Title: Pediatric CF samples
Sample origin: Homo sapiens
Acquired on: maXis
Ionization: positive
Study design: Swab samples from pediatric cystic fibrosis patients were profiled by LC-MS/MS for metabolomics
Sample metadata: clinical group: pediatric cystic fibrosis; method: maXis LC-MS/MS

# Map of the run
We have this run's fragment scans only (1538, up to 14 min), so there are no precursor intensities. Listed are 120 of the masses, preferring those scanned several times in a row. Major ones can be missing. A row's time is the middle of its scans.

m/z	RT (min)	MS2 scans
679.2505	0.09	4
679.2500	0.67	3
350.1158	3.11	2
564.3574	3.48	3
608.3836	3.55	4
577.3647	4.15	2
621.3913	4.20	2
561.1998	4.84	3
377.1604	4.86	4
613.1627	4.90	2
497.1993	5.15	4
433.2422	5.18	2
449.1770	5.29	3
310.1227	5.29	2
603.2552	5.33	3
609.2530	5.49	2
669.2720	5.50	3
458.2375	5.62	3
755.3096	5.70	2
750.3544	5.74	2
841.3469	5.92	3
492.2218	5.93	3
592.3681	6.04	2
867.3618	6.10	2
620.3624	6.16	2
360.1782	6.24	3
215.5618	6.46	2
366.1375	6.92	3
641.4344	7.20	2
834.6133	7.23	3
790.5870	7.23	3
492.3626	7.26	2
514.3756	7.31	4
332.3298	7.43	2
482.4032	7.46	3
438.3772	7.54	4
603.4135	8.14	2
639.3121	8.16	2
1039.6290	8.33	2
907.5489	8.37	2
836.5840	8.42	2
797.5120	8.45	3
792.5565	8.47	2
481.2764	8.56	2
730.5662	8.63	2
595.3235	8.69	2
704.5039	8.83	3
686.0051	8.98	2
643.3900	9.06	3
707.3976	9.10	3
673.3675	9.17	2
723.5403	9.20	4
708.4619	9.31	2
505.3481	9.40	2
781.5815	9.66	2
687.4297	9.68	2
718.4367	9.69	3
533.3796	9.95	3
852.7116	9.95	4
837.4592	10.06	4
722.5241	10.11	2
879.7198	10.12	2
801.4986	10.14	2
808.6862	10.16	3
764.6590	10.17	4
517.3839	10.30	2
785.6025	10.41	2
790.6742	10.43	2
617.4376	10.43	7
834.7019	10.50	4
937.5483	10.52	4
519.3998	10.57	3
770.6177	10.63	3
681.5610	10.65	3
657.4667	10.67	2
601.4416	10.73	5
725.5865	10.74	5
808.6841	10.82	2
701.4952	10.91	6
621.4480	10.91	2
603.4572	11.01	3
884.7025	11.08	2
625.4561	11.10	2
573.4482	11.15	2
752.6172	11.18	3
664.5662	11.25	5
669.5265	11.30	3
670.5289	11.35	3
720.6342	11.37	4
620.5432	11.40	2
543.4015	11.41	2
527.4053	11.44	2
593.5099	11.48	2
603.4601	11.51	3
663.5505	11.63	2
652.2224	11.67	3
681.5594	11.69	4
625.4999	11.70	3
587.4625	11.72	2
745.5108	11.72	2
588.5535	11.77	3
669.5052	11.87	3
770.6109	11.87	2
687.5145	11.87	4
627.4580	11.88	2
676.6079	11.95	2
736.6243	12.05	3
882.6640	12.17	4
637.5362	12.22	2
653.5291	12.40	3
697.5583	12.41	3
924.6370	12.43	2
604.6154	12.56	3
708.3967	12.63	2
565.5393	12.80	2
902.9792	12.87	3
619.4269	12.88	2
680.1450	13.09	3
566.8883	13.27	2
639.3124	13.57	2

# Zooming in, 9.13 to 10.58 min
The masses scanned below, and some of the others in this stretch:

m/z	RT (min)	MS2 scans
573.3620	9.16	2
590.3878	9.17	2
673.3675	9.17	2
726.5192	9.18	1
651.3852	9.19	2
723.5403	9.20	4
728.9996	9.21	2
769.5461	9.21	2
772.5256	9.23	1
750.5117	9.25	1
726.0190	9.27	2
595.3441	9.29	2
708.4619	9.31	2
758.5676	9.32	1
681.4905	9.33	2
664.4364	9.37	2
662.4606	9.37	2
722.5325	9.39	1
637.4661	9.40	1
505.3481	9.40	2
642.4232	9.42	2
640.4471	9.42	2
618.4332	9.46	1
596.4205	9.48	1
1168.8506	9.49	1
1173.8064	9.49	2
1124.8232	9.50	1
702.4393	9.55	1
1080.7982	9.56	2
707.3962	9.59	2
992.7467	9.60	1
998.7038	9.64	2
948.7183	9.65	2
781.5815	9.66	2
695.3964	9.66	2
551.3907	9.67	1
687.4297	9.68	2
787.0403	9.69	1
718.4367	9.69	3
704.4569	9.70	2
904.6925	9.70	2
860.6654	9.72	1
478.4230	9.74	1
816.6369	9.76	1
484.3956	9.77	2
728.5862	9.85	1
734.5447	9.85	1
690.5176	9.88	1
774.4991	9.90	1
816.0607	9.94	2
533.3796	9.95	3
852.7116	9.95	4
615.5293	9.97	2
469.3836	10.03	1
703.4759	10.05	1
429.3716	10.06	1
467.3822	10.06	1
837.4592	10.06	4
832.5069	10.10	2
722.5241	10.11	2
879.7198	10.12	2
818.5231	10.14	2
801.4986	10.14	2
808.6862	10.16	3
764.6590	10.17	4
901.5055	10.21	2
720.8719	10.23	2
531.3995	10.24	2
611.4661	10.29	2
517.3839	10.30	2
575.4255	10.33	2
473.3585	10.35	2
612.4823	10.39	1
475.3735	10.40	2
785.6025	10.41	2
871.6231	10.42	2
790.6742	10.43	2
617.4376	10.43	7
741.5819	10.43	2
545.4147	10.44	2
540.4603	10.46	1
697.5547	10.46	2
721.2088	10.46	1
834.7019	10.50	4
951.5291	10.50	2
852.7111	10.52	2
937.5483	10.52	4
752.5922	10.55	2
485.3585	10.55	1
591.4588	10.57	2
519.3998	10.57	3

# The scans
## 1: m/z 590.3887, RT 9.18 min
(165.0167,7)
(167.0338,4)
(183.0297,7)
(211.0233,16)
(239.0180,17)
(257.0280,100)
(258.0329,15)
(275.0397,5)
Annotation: Best ion formula, uncertain: C30H56NO10+.
Annotated peaks:
- m/z 275.0397 C10H11O9+
- m/z 257.0280 C10H9O8+
- m/z 239.0180 C10H7O7+
- m/z 211.0233 C9H7O6+
- m/z 167.0338 C8H7O4+

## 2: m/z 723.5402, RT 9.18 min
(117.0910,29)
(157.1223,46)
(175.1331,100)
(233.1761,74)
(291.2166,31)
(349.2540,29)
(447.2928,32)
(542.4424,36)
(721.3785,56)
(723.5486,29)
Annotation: Low-mass fragments fit 157.1223 C9H17O2+, 117.0910 C6H13O2+. No confident formula. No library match.

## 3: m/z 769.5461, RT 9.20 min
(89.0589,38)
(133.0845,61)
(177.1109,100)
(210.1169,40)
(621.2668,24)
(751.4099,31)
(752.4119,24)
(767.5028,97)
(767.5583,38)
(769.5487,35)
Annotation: Best ion formula, uncertain: C42H78N2O8P+. This ion alone may not settle the call.

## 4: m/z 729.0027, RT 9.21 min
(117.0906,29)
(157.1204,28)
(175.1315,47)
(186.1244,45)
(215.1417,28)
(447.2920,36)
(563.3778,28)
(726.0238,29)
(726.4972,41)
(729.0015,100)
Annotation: Low-mass fragments fit 117.0906 C6H13O2+. No confident formula. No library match.

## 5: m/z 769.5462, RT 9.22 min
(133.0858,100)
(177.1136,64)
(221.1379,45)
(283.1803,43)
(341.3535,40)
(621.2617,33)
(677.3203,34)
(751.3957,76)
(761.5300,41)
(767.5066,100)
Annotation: Best ion formula, uncertain: C42H78N2O8P+. This ion alone may not settle the call.

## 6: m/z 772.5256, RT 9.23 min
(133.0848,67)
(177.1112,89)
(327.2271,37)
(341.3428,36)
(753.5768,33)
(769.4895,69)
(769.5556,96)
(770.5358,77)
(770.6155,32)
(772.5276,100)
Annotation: No confident formula. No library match.

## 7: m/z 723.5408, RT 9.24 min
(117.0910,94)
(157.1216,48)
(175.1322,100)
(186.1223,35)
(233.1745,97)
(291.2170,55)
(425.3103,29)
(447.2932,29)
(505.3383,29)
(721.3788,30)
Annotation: Low-mass fragments fit 117.0910 C6H13O2+. No confident formula. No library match.

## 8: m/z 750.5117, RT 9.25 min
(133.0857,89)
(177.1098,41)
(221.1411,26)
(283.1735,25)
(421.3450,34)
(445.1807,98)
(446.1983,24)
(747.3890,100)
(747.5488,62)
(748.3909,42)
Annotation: Low-mass fragments fit 133.0857 C6H13O3+. Often a marker: 133.0857 (polyethylene glycol unit); isomers are possible. No confident formula. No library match.

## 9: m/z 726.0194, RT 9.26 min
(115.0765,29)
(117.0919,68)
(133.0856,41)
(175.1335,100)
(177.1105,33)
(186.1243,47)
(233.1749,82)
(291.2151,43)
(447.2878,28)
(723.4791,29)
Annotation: Low-mass fragments fit 133.0856 C6H13O3+. Often a marker: 133.0856 (polyethylene glycol unit); isomers are possible. No confident formula. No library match.

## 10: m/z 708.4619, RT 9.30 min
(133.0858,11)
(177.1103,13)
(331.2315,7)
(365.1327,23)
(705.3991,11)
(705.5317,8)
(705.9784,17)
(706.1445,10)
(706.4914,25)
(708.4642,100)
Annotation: Low-mass fragments fit 133.0858 C6H13O3+. Often a marker: 133.0858 (polyethylene glycol unit); isomers are possible. No confident formula. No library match.

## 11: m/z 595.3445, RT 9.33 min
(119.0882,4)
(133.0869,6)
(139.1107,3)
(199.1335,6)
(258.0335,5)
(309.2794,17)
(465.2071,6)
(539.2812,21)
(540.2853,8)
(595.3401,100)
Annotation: Mass differences fit C4H8 to 539.2812. No confident formula. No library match.

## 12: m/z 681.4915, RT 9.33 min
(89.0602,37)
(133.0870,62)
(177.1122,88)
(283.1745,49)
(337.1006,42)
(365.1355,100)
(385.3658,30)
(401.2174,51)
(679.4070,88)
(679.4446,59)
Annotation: Low-mass fragments fit 89.0602 C4H9O2+. Often a marker: 89.0602 (polyethylene glycol unit); isomers are possible. No confident formula. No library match.

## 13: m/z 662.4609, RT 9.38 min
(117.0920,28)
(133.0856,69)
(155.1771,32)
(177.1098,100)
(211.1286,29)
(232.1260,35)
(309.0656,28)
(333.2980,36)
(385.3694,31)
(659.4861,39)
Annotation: Low-mass fragments fit 133.0856 C6H13O3+. Often a marker: 133.0856 (polyethylene glycol unit); isomers are possible. No confident formula. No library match.

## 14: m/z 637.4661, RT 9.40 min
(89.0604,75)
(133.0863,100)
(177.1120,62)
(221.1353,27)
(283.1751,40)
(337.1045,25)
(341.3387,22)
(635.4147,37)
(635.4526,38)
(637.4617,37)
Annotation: Best ion formula, uncertain: C37H65O8+.
Annotated peaks:
- m/z 637.4617 C37H65O8+ (precursor)
- m/z 341.3387 C22H45O2+
- m/z 283.1751 C12H27O7+

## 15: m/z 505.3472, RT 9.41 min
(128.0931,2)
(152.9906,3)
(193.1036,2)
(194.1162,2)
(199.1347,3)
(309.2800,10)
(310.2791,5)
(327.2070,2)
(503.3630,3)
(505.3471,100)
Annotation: Best ion formula, uncertain: C28H50NaO6+. This scan alone may not settle the call.

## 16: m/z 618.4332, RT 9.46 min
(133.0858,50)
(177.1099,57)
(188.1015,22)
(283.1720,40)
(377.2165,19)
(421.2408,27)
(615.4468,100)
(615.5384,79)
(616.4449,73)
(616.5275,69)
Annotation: Low-mass fragments fit 133.0858 C6H13O3+. Often a marker: 133.0858 (polyethylene glycol unit); isomers are possible. No confident formula. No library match.

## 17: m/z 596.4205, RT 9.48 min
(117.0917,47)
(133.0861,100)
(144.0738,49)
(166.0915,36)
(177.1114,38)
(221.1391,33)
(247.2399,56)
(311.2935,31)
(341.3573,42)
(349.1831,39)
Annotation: Low-mass fragments fit 133.0861 C6H13O3+. Often a marker: 133.0861 (polyethylene glycol unit); isomers are possible. No confident formula. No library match.

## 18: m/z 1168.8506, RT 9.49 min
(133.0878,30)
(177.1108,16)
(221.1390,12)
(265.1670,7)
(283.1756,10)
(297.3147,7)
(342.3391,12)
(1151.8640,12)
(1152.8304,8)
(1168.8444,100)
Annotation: No confident formula. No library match.

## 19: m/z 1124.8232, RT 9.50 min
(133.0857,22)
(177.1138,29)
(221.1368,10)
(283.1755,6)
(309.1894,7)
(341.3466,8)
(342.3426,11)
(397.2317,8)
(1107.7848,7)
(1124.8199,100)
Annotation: Low-mass fragments fit 133.0857 C6H13O3+. Often a marker: 133.0857 (polyethylene glycol unit); isomers are possible. No confident formula. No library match.

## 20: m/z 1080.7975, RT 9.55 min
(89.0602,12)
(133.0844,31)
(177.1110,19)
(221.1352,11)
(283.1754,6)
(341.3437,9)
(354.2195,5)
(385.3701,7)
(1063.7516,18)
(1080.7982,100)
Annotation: Best ion formula, uncertain: C54H114NO19+. This spectrum alone may not be enough to confirm it.

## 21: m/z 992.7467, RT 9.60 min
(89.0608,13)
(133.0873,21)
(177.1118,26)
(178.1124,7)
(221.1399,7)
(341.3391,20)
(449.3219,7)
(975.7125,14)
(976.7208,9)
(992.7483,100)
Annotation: No confident formula. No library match.

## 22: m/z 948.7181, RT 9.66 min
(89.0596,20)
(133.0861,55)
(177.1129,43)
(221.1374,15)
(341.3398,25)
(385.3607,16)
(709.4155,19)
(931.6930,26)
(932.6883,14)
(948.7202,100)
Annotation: Best ion formula, uncertain: C48H102NO16+.
Annotated peaks:
- m/z 948.7202 C48H102NO16+ (precursor)
- m/z 932.6883 C47H98NO16+
- m/z 931.6930 C48H99O16+
- m/z 341.3398 C22H45O2+
- m/z 221.1374 C10H21O5+
- m/z 133.0861 C6H13O3+
- m/z 89.0596 C4H9O2+

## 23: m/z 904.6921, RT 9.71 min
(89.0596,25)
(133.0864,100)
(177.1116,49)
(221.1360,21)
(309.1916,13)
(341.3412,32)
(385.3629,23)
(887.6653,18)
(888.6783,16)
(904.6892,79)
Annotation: Best ion formula, uncertain: C46H98NO15+.
Candidates for C46H94O15 [M+NH4]+, with the chance of each:
- 0.37 CCCCCCCCCCCCCCCCCCOCCOCCOCCOCCOCCOCCOCCOCCOCCOCCOCCOCCOCCOCCO
- 0.63 something else
Annotated peaks:
- m/z 904.6892 C46H98NO15+ (precursor)
- m/z 887.6653 C46H95O15+
- m/z 341.3412 C22H45O2+
- m/z 309.1916 C17H27NO4+•
- m/z 177.1116 C8H17O4+
- m/z 133.0864 C6H13O3+
- m/z 89.0596 C4H9O2+

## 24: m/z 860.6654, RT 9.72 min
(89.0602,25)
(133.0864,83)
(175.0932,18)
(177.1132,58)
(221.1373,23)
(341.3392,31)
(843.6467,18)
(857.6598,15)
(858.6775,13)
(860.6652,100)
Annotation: Best ion formula, uncertain: C44H94NO14+. Likely class: Organooxygen compounds.
Candidates for C44H90O14 [M+NH4]+, with the chance of each:
- 0.20 CCCCCCCCCCCCCCCCCCOCCOCCOCCOCCOCCOCCOCCOCCOCCOCCOCCOCCOCCO
- 0.80 something else
Annotated peaks:
- m/z 860.6652 C44H94NO14+ (precursor)
- m/z 341.3392 C22H45O2+
- m/z 221.1373 C10H21O5+
- m/z 133.0864 C6H13O3+
- m/z 89.0602 C4H9O2+

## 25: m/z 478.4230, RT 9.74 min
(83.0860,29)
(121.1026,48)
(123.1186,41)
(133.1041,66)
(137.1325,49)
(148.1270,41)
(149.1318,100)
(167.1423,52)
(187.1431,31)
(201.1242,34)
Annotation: Composition C30H56NO3+; not identified further.

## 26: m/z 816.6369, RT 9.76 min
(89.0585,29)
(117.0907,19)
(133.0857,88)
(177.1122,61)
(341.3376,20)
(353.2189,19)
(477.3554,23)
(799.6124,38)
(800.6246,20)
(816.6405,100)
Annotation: Mass differences fit NH3 to 799.6124. Low-mass fragments fit 133.0857 C6H13O3+, 117.0907 C6H13O2+. Often a marker: 133.0857 (polyethylene glycol unit); isomers are possible. No confident formula. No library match.

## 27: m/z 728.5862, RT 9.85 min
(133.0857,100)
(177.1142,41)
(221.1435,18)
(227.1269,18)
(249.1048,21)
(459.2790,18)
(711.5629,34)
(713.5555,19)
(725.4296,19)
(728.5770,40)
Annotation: Best ion formula, uncertain: C38H82NO11+.
Annotated peaks:
- m/z 711.5629 C38H79O11+
- m/z 459.2790 C20H43O11+
- m/z 227.1269 C12H19O4+

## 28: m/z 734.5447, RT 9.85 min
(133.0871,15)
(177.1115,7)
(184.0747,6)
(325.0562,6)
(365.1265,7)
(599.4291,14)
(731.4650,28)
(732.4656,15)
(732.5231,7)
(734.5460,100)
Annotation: No confident formula. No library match.

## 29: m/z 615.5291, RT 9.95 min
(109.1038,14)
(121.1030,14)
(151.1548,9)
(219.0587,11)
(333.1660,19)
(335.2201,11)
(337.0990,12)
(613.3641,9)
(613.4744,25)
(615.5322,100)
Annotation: Best ion formula, uncertain: C38H72NaO4+. This ion alone may not settle the call.

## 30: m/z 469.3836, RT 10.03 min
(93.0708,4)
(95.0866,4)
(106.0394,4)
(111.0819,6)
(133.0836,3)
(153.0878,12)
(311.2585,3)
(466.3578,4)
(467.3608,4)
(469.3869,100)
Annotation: Low-mass fragments fit 106.0394 C5H4N3+. No confident formula. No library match.

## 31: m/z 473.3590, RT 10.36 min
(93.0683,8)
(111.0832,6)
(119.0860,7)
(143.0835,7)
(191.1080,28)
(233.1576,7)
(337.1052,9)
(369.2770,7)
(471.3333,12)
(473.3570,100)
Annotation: Best ion formula, uncertain: C28H50NaO4+. This ion alone may not settle the call.

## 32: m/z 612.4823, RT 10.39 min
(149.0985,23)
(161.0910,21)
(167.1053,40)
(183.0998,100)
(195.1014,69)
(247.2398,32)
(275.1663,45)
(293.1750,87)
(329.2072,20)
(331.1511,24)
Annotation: Best ion formula, uncertain: C35H66NO7+. This scan alone may not settle the call.

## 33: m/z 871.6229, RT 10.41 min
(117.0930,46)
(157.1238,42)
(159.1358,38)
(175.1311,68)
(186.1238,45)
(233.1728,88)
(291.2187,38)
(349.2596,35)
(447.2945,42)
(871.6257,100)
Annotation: No confident formula. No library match.

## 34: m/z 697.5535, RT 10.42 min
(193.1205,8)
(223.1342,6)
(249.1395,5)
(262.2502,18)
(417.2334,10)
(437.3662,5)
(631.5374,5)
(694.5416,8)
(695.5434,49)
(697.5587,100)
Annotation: No confident formula. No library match.

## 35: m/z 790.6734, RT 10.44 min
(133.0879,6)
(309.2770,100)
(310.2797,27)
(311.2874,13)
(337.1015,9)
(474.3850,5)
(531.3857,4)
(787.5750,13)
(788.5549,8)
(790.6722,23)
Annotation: Likely formula C45H88O9 ([M+NH4]+, ion C45H92NO9+). This scan alone may not settle the call.
Candidates for C45H88O9 [M+NH4]+, with the chance of each:
- 0.15 CCCCCCCCC=CCCCCCCCC(=O)OCCOCCOCCOCCOCCOCCOCCOCCCCCCCCCCCCC (in silico)
- 0.85 something else
Annotated peaks:
- m/z 790.6722 C45H92NO9+ (precursor)
- m/z 309.2770 C20H37O2+

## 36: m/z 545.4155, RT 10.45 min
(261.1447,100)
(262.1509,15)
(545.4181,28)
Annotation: Likely formula C32H58O5 ([M+Na]+, ion C32H58NaO5+). This scan alone may not settle the call.
Annotated peaks:
- m/z 545.4181 C32H58NaO5+ (precursor)
- m/z 261.1447 C14H22NaO3+

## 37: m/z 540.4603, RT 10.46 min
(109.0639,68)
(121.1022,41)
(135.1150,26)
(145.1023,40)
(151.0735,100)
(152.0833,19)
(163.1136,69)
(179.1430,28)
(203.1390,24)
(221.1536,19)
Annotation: Comes out with scan 36, and the two masses fit one molecule, C32H58O5, as [M+Na]+ there and [M+NH4]+ here. So this ion is probably C32H62NO5+.

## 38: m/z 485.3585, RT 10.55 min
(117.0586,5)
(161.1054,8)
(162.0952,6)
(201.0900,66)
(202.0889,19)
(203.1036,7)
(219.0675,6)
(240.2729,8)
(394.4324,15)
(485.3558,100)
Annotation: Best ion formula, uncertain: C29H50NaO4+. This ion alone may not settle the call.
Annotated peaks:
- m/z 485.3558 C29H50NaO4+ (precursor)
- m/z 203.1036 C11H16NaO2+
- m/z 201.0900 C13H13O2+

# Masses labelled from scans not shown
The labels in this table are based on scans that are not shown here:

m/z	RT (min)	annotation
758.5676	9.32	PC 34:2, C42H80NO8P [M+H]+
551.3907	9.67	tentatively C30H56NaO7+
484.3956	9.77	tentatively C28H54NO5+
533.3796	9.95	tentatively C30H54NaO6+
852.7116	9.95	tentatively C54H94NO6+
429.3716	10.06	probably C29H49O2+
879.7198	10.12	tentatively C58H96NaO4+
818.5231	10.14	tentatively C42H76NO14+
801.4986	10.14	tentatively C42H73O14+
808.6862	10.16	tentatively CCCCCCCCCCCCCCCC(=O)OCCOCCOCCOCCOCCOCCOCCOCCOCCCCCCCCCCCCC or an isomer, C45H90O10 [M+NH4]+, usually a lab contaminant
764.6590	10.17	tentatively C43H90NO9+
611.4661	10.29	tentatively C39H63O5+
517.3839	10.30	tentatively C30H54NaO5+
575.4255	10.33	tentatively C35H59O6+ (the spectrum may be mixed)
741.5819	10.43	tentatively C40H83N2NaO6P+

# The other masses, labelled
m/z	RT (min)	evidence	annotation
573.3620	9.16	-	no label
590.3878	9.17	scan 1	tentatively C30H56NO10+
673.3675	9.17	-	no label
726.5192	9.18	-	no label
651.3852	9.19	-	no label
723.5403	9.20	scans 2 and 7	no label
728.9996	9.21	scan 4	no label
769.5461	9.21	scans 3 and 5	tentatively C42H78N2O8P+
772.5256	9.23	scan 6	no label
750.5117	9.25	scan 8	no label
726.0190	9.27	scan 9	no label
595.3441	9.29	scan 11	no label
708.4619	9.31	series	likely a PEG-type polymer or detergent, in a series with steps of C2H4O
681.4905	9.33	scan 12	no label
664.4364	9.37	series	likely a PEG-type polymer or detergent, in a series with steps of C2H4O
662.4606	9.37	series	likely a PEG-type polymer or detergent, in a series with steps of C2H4O
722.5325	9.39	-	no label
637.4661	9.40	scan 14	tentatively C37H65O8+
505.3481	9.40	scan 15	tentatively C28H50NaO6+
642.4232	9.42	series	likely a PEG-type polymer or detergent, in a series with steps of C2H4O
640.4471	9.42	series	likely a PEG-type polymer or detergent, in a series with steps of C2H4O
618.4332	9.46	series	likely a PEG-type polymer or detergent, in a series with steps of C2H4O
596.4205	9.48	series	likely a PEG-type polymer or detergent, in a series with steps of C2H4O
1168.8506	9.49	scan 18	no label
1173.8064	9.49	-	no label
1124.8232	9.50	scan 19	no label
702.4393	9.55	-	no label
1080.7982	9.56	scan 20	tentatively C54H114NO19+
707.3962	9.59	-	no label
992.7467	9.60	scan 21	no label
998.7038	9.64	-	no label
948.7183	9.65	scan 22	tentatively C48H102NO16+
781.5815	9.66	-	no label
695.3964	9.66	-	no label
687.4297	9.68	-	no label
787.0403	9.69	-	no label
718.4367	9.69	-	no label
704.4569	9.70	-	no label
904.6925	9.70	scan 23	tentatively C46H98NO15+
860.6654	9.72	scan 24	tentatively C44H94NO14+
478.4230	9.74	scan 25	probably C30H56NO3+
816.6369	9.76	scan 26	no label
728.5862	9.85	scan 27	tentatively C38H82NO11+
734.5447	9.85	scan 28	no label
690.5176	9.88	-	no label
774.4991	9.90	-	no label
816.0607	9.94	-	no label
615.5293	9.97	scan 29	tentatively C38H72NaO4+
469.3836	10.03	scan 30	no label
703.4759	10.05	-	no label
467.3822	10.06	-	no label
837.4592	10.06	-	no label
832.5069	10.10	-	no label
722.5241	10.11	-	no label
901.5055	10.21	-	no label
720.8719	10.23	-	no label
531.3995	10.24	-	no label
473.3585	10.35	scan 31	tentatively C28H50NaO4+
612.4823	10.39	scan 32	tentatively C35H66NO7+
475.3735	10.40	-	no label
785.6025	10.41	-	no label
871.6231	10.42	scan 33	no label
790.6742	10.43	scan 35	probably C45H88O9 [M+NH4]+
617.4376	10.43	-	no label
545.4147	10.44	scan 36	probably C32H58O5 [M+Na]+
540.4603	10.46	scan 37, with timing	probably [M+NH4]+ of the molecule that gives 545.4147 (C32H58O5)
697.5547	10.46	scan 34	no label
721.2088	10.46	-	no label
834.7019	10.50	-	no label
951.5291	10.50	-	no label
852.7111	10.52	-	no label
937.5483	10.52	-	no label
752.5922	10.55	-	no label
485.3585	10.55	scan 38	tentatively C29H50NaO4+
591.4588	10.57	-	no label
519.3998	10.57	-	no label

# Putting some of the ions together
- At 10.44 min, 2 masses probably come from one molecule, C32H58O5: 545.4147 [M+Na]+ and 540.4603 [M+NH4]+.